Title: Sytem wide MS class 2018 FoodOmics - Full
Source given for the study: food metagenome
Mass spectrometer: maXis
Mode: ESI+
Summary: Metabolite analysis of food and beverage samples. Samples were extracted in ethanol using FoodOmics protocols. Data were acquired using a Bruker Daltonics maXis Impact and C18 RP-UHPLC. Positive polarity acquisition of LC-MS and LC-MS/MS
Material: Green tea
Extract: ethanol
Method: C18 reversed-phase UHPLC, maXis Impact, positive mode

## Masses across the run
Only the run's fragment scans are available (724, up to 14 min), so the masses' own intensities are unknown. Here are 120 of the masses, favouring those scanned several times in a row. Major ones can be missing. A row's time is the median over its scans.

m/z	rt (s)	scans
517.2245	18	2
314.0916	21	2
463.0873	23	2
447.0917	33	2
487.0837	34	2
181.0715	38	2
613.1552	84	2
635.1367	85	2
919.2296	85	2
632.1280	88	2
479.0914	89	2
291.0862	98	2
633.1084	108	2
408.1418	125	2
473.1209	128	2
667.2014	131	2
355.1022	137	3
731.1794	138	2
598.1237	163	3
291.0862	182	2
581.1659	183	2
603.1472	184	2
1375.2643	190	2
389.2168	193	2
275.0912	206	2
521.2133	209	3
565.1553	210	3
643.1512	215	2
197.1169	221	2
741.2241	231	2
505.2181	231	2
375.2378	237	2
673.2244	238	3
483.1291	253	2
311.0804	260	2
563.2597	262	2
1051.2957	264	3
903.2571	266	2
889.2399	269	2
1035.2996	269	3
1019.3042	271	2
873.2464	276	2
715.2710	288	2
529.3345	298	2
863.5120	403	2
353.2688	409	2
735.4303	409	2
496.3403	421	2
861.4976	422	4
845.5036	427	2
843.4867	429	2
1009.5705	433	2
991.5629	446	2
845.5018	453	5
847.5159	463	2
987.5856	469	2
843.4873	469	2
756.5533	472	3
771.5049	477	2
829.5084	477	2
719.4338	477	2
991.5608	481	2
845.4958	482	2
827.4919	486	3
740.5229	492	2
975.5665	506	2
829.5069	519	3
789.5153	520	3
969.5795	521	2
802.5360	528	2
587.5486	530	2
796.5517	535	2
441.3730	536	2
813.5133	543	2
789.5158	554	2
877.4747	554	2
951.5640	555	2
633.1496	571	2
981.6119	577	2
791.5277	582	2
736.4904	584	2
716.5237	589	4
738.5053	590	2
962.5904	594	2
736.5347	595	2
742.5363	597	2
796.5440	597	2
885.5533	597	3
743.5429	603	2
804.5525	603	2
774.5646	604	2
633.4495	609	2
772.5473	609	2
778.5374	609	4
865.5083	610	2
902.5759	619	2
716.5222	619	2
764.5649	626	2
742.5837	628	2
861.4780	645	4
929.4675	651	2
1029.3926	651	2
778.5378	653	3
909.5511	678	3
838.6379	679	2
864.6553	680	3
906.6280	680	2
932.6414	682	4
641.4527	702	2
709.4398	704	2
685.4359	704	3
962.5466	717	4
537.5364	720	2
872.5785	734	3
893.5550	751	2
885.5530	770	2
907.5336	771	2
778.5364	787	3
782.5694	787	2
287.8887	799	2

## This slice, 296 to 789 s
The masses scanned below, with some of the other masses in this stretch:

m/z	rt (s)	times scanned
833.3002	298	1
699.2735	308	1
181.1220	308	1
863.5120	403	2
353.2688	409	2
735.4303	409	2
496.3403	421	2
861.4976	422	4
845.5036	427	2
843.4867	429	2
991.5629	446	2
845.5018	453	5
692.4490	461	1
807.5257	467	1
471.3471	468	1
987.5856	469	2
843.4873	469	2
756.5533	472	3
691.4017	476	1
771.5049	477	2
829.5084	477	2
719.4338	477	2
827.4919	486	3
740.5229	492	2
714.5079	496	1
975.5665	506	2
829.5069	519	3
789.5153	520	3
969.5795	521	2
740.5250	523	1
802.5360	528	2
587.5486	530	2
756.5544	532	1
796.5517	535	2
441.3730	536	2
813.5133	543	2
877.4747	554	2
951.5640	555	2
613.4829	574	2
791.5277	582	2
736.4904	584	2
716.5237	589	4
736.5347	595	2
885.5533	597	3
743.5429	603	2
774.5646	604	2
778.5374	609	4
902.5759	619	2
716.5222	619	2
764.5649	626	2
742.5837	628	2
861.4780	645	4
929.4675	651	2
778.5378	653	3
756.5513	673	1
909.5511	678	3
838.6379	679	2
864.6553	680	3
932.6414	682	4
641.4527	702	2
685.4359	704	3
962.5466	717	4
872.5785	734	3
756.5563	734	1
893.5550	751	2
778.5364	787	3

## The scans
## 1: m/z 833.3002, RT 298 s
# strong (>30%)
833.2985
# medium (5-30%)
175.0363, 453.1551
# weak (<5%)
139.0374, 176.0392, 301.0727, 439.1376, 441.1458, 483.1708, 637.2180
C42H50NaO16+; most likely C42H50O16 as [M+Na]+. No structure assigned.
Ranked candidates for C42H50O16 [M+Na]+: 0.22 COc1cc(C(O)C(CO)Oc2c(OC)cc(C3OCC4C(c5cc(OC)c(OC(CO)C(O)c6ccc(O)c(OC)c6)c(OC)c5)OCC34)cc2OC)ccc1O; 0.06 COc1cc(C(O)C(CO)Oc2ccc(C(O)C(CO)Oc3c(OC)cc(C4OCC5C(c6cc(OC)c(O)c(OC)c6)OCC45)cc3OC)cc2OC)ccc1O; 0.05 COc1cc(C(O)C(CO)Oc2c(OC)cc(C(O)C(CO)Oc3c(OC)cc(C4Oc5c(OC)cc(C=CCO)cc5C4CO)cc3OC)cc2OC)ccc1O; 0.04 COc1cc(C(O)C(CO)Oc2c(OC)cc(C3OCC4C(c5cc(OC)c(OC(CO)C(O)c6cccc(O)c6OC)c(OC)c5)OCC34)cc2OC)ccc1O; 0.63 something else
Peak formulas, by exact mass: 175.0363 C8H8NaO3+; 483.1708 C19H31O14+; 833.2985 C42H50NaO16+ precursor

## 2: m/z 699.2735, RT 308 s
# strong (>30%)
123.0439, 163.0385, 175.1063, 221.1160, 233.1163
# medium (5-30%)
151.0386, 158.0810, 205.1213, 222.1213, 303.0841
Small ions: 158.0810 C7H12NO3+, 123.0439 C7H7O2+.

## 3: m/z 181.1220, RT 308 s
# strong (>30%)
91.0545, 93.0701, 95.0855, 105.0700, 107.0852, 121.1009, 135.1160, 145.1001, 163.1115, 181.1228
C11H17O2+; most likely C11H16O2 as [M+H]+. No structure assigned.
Ranked candidates for C11H16O2 [M+H]+: 0.14 Dihydroactinidiolide, CC1(C)CCCC2(C)OC(=O)C=C12; 0.86 something else
Peak formulas, by exact mass: 91.0545 C7H7+ loss of C4H10O2; 93.0701 C7H9+ loss of C4H8O2; 95.0855 C7H11+ loss of C4H6O2; 105.0700 C8H9+ loss of C3H8O2; 107.0852 C8H11+ loss of C3H6O2; 121.1009 C9H13+ loss of C2H4O2; 135.1160 C10H15+ loss of CH2O2; 145.1001 C11H13+ loss of 2 H2O; 163.1115 C11H15O+ loss of H2O; 181.1228 C11H17O2+ precursor

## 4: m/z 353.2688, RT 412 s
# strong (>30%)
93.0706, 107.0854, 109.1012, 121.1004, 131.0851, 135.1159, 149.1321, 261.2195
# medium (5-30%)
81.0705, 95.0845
Tentatively the lipid MG 18:3 (C21H36O4, [M+H]+).
Peak formulas, by exact mass: 81.0705 C6H9+; 93.0706 C7H9+; 95.0845 C7H11+; 107.0854 C8H11+; 109.1012 C8H13+; 121.1004 C9H13+; 131.0851 C10H11+; 135.1159 C10H15+; 149.1321 C11H17+; 261.2195 C18H29O+ loss of C3H8O3

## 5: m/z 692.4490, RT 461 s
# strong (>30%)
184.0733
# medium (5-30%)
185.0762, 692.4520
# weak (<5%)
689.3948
C35H67NO10P+; most likely C35H66NO10P as [M+H]+. No structure assigned.
Peak formulas, by exact mass: 184.0733 C5H15NO4P+; 692.4520 C35H67NO10P+ precursor

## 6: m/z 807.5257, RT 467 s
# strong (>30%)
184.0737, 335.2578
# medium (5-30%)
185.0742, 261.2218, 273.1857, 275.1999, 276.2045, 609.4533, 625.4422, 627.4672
No annotation.

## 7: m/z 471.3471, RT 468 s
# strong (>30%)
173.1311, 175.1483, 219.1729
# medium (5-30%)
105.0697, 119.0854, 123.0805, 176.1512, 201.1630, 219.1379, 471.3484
Composition C30H47O4+; not identified further.
Peak formulas, by exact mass: 105.0697 C8H9+; 119.0854 C9H11+; 123.0805 C8H11O+; 173.1311 C13H17+; 175.1483 C13H19+; 201.1630 C15H21+; 219.1379 C14H19O2+; 219.1729 C15H23O+; 471.3484 C30H47O4+ precursor

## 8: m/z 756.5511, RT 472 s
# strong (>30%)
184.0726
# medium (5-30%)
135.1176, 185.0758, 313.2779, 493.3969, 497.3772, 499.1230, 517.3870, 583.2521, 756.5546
Level 3: PC 34:3 | C42H78NO8P | [M+H]+. Only the total of carbons and double bonds is known.
Peak formulas, by exact mass: 184.0726 C5H15NO4P+; 517.3870 C32H53O5+; 756.5546 C42H79NO8P+ precursor

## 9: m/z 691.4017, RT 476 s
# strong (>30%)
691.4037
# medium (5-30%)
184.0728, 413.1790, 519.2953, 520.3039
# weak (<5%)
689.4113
Candidate ion formulas, none certain: C38H59O11+, score 0.09.

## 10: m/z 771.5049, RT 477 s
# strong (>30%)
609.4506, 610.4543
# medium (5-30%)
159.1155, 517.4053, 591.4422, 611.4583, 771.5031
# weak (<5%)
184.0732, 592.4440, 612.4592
Losses from the precursor: C6H10O5 to 609.4506. Small ions: 159.1155 C12H15+.

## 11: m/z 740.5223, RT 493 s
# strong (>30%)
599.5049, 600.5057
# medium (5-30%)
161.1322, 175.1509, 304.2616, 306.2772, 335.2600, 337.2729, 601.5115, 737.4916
Composition C41H75NO8P+; not identified further.
Peak formulas, by exact mass: 161.1322 C12H17+; 304.2616 C20H34NO+; 306.2772 C20H36NO+; 337.2729 C21H37O3+; 599.5049 C39H67O4+ loss of C2H8NO4P

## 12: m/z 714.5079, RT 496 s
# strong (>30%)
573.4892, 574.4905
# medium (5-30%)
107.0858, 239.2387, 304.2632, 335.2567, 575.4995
Fragments are those of a phosphatidylethanolamine. Mass fits PE 34:3, C39H72NO8P, as [M+H]+. Only the total of carbons and double bonds is known.
Peak formulas, by exact mass: 107.0858 C8H11+; 304.2632 C20H34NO+; 335.2567 C21H35O3+; 573.4892 C37H65O4+ loss of C2H8NO4P; 574.4905 C37H66O4+•; 575.4995 C37H67O4+ loss of C2H6NO4P

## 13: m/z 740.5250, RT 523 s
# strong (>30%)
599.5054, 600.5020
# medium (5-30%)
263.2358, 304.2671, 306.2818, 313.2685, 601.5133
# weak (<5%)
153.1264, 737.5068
Fragments are those of a phosphatidylethanolamine. Mass fits PE 36:4, C41H74NO8P, as [M+H]+. Sum composition; the individual chains are not resolved.
Peak formulas, by exact mass: 153.1264 C10H17O+; 263.2358 C18H31O+; 599.5054 C39H67O4+ loss of C2H8NO4P

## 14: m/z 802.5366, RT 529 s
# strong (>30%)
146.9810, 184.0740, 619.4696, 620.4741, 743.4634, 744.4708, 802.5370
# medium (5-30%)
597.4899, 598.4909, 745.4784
Lipid PC 36:5 (C44H78NO8P, [M+Na]+); chains and positions are not fixed.
Peak formulas, by exact mass: 146.9810 C2H5NaO4P+; 743.4634 C41H69NaO8P+ loss of C3H9N; 744.4708 C41H70NaO8P+•; 802.5370 C44H78NNaO8P+ precursor

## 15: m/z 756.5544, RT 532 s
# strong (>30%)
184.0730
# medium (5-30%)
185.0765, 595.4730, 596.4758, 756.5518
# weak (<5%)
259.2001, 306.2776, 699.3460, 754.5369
Lipid: PC 34:3 (C42H78NO8P, [M+H]+).
Peak formulas, by exact mass: 184.0730 C5H15NO4P+; 595.4730 C39H63O4+; 756.5518 C42H79NO8P+ precursor

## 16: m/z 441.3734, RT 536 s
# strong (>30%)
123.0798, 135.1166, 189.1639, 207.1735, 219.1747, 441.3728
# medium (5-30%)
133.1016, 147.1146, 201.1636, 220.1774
Composition C30H49O2+; not identified further.
Peak formulas, by exact mass: 123.0798 C8H11O+; 133.1016 C10H13+; 135.1166 C10H15+; 189.1639 C14H21+; 201.1636 C15H21+; 207.1735 C14H23O+; 219.1747 C15H23O+; 441.3728 C30H49O2+ precursor

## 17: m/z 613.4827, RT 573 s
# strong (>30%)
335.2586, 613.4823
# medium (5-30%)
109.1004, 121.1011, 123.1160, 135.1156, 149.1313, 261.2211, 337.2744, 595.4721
Composition C39H65O5+; not identified further.
Peak formulas, by exact mass: 109.1004 C8H13+; 121.1011 C9H13+; 123.1160 C9H15+; 135.1156 C10H15+; 149.1313 C11H17+; 261.2211 C18H29O+; 335.2586 C21H35O3+; 337.2744 C21H37O3+; 595.4721 C39H63O4+ loss of H2O; 613.4823 C39H65O5+ precursor

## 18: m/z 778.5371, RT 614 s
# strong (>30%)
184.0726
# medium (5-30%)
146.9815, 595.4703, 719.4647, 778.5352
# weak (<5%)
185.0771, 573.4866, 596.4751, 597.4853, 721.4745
Lipid PC 36:6 (C44H76NO8P, [M+H]+); chains and positions are not fixed.
Peak formulas, by exact mass: 184.0726 C5H15NO4P+; 573.4866 C37H65O4+; 719.4647 C41H68O8P+ loss of C3H9N; 721.4745 C41H70O8P+ loss of C3H7N; 778.5352 C44H77NO8P+ precursor

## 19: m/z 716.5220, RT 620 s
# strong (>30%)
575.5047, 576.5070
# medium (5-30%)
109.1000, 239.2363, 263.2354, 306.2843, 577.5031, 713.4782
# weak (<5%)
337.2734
phosphatidylethanolamine; PE 34:2; C39H74NO8P; [M+H]+.
Peak formulas, by exact mass: 109.1000 C8H13+; 239.2363 C16H31O+; 263.2354 C18H31O+; 337.2734 C21H37O3+; 575.5047 C37H67O4+ loss of C2H8NO4P

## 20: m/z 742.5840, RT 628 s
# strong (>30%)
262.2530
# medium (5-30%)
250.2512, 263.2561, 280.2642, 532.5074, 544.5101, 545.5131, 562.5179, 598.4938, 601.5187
C42H80NO9+; most likely C42H79NO9 as [M+H]+. No structure assigned.
Peak formulas, by exact mass: 250.2512 C17H32N+; 262.2530 C18H32N+; 280.2642 C18H34NO+; 532.5074 C35H66NO2+; 544.5101 C36H66NO2+ loss of C6H14O7; 545.5131 C33H69O5+ loss of C9H11NO4; 562.5179 C36H68NO3+ loss of C6H12O6; 598.4938 C39H66O4+•; 601.5187 C39H69O4+

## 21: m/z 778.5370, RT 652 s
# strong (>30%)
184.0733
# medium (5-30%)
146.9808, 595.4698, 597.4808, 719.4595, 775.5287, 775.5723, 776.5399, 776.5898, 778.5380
Lipid PC 36:6 (C44H76NO8P, [M+H]+); chains and positions are not fixed.
Peak formulas, by exact mass: 184.0733 C5H15NO4P+; 719.4595 C41H68O8P+ loss of C3H9N; 778.5380 C44H77NO8P+ precursor

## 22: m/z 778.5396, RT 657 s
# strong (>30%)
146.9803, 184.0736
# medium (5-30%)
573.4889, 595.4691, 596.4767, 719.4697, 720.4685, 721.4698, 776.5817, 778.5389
Lipid PC 36:6 (C44H76NO8P, [M+H]+); chains and positions are not fixed.
Peak formulas, by exact mass: 184.0736 C5H15NO4P+; 596.4767 C35H67NO4P+ loss of C9H10O4; 721.4698 C40H68NO8P+•; 778.5389 C44H77NO8P+ precursor

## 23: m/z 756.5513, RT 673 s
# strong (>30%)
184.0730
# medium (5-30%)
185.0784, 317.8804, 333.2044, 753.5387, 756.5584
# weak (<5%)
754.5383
Lipid: PC 34:3 (C42H78NO8P, [M+H]+).
Peak formulas, by exact mass: 184.0730 C5H15NO4P+; 333.2044 C20H29O4+; 756.5584 C42H79NO8P+ precursor

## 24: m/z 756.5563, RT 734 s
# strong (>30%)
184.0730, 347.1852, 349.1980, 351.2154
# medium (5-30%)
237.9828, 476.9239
phosphatidylcholine; PC 34:3; C42H78NO8P; [M+H]+.
Peak formulas, by exact mass: 184.0730 C5H15NO4P+; 347.1852 C20H27O5+; 349.1980 C20H29O5+; 351.2154 C20H31O5+

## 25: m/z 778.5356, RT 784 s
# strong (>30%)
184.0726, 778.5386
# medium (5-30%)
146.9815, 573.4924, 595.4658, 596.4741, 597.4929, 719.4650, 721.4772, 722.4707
Lipid PC 36:6 (C44H76NO8P, [M+H]+); chains and positions are not fixed.
Peak formulas, by exact mass: 184.0726 C5H15NO4P+; 719.4650 C41H68O8P+ loss of C3H9N; 721.4772 C41H70O8P+ loss of C3H7N; 722.4707 C40H69NO8P+ loss of C4H8; 778.5386 C44H77NO8P+ precursor

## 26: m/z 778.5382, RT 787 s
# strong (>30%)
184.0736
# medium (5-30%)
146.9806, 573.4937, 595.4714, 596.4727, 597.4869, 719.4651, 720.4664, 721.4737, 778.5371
Lipid PC 36:6 (C44H76NO8P, [M+H]+); chains and positions are not fixed.
Peak formulas, by exact mass: 184.0736 C5H15NO4P+; 719.4651 C41H68O8P+ loss of C3H9N; 778.5371 C44H77NO8P+ precursor

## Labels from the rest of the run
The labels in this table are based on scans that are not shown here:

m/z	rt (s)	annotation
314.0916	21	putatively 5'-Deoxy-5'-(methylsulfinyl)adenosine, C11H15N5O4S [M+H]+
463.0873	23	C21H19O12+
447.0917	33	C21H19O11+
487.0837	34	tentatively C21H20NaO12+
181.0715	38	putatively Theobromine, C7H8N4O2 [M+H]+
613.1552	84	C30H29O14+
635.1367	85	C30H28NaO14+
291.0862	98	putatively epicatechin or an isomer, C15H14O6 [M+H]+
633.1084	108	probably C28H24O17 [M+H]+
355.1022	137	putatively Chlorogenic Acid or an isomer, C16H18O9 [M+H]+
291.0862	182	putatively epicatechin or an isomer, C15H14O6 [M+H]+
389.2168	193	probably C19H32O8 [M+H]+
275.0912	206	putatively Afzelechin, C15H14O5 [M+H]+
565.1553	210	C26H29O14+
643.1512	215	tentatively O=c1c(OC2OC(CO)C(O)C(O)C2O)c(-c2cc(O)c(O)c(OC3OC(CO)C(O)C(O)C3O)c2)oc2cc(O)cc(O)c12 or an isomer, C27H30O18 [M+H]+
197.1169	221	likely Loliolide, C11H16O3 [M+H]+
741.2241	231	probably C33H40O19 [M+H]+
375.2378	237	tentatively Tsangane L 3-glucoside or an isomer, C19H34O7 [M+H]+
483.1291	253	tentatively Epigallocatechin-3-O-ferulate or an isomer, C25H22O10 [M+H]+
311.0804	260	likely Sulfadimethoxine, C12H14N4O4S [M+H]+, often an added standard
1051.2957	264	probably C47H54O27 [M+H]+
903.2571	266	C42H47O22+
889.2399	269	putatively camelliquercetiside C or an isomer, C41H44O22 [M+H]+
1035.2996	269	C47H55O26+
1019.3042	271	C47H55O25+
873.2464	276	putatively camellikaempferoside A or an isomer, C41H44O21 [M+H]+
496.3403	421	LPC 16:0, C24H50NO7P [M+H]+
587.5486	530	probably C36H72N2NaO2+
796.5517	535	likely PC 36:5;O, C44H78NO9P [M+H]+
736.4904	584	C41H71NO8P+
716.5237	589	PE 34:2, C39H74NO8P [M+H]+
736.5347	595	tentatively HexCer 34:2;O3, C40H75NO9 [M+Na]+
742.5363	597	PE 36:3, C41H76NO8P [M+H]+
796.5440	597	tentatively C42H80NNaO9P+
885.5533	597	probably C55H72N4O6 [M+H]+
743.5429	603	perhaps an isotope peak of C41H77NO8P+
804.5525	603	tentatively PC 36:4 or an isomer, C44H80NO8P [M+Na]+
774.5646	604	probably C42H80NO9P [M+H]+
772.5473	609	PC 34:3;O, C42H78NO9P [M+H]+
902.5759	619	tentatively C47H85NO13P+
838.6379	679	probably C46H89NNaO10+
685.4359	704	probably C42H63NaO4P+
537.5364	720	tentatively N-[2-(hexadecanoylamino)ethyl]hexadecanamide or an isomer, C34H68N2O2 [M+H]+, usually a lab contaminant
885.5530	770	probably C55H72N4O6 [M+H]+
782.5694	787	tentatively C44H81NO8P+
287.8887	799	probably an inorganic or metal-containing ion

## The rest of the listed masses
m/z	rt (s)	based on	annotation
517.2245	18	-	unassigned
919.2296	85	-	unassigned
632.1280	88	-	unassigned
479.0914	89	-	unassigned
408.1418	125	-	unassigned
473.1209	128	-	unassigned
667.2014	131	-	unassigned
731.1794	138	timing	probably [2M+Na]+ of the molecule that gives 355.1022 (putatively Chlorogenic Acid or an isomer)
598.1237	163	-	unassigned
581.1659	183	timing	probably [2M+H]+ of the molecule that gives 291.0862 (putatively epicatechin or an isomer)
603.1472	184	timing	probably [2M+Na]+ of the molecule that gives 291.0862 (putatively epicatechin or an isomer)
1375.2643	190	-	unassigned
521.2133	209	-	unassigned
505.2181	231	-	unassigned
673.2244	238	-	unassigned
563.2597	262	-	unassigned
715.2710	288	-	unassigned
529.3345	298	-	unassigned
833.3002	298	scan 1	probably C42H50O16 [M+Na]+
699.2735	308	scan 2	unassigned
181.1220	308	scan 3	probably C11H16O2 [M+H]+
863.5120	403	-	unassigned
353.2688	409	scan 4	tentatively MG 18:3, C21H36O4 [M+H]+
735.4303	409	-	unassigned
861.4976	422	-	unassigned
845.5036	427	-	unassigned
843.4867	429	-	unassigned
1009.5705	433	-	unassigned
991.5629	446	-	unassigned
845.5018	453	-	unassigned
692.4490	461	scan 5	probably C35H66NO10P [M+H]+
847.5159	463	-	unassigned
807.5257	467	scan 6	unassigned
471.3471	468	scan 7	C30H47O4+
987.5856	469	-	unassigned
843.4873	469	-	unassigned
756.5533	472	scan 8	PC 34:3, C42H78NO8P [M+H]+
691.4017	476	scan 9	unassigned
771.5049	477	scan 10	unassigned
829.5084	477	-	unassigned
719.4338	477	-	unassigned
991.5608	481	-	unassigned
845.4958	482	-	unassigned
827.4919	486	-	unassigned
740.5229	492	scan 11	C41H75NO8P+
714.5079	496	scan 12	PE 34:3, C39H72NO8P [M+H]+
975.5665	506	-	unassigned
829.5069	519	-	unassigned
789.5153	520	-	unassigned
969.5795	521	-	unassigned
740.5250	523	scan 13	PE 36:4, C41H74NO8P [M+H]+
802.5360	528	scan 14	PC 36:5, C44H78NO8P [M+Na]+
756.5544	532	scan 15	PC 34:3, C42H78NO8P [M+H]+
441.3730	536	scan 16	C30H49O2+
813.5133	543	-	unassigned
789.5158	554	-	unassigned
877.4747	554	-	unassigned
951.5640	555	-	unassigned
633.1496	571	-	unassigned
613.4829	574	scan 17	C39H65O5+
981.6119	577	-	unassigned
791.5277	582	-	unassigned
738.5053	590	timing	probably [M+Na]+ of the molecule that gives 716.5237 (PE 34:2)
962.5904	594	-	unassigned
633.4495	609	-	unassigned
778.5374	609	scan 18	PC 36:6, C44H76NO8P [M+H]+
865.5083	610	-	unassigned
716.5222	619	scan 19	PE 34:2, C39H74NO8P [M+H]+
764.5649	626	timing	probably [M+Na]+ of the molecule that gives 742.5837 (C42H79NO9)
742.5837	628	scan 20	probably C42H79NO9 [M+H]+
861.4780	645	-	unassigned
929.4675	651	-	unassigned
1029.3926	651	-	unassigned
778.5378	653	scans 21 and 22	PC 36:6, C44H76NO8P [M+H]+
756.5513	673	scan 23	PC 34:3, C42H78NO8P [M+H]+
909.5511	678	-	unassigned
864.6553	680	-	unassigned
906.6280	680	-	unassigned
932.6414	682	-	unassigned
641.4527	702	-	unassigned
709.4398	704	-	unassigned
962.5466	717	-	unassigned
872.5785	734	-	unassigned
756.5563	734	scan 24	PC 34:3, C42H78NO8P [M+H]+
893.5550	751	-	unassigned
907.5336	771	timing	probably [M+Na]+ of the molecule that gives 885.5530 (C55H72N4O6)
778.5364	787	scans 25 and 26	PC 36:6, C44H76NO8P [M+H]+

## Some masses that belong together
- At 137 s, 2 masses probably come from one molecule, putatively Chlorogenic Acid or an isomer (C16H18O9): 355.1022 [M+H]+ and 731.1794 [2M+Na]+.
- At 182 s, 3 masses probably come from one molecule, putatively epicatechin or an isomer (C15H14O6): 291.0862 [M+H]+, 581.1659 [2M+H]+ and 603.1472 [2M+Na]+.
- At 589 s, 2 masses probably come from one molecule, PE 34:2 (C39H74NO8P): 716.5237 [M+H]+ and 738.5053 [M+Na]+.
- At 628 s, 2 masses probably come from one molecule, C42H79NO9: 742.5837 [M+H]+ and 764.5649 [M+Na]+.
- At 770 s, 2 masses probably come from one molecule, C55H72N4O6: 885.5530 [M+H]+ and 907.5336 [M+Na]+.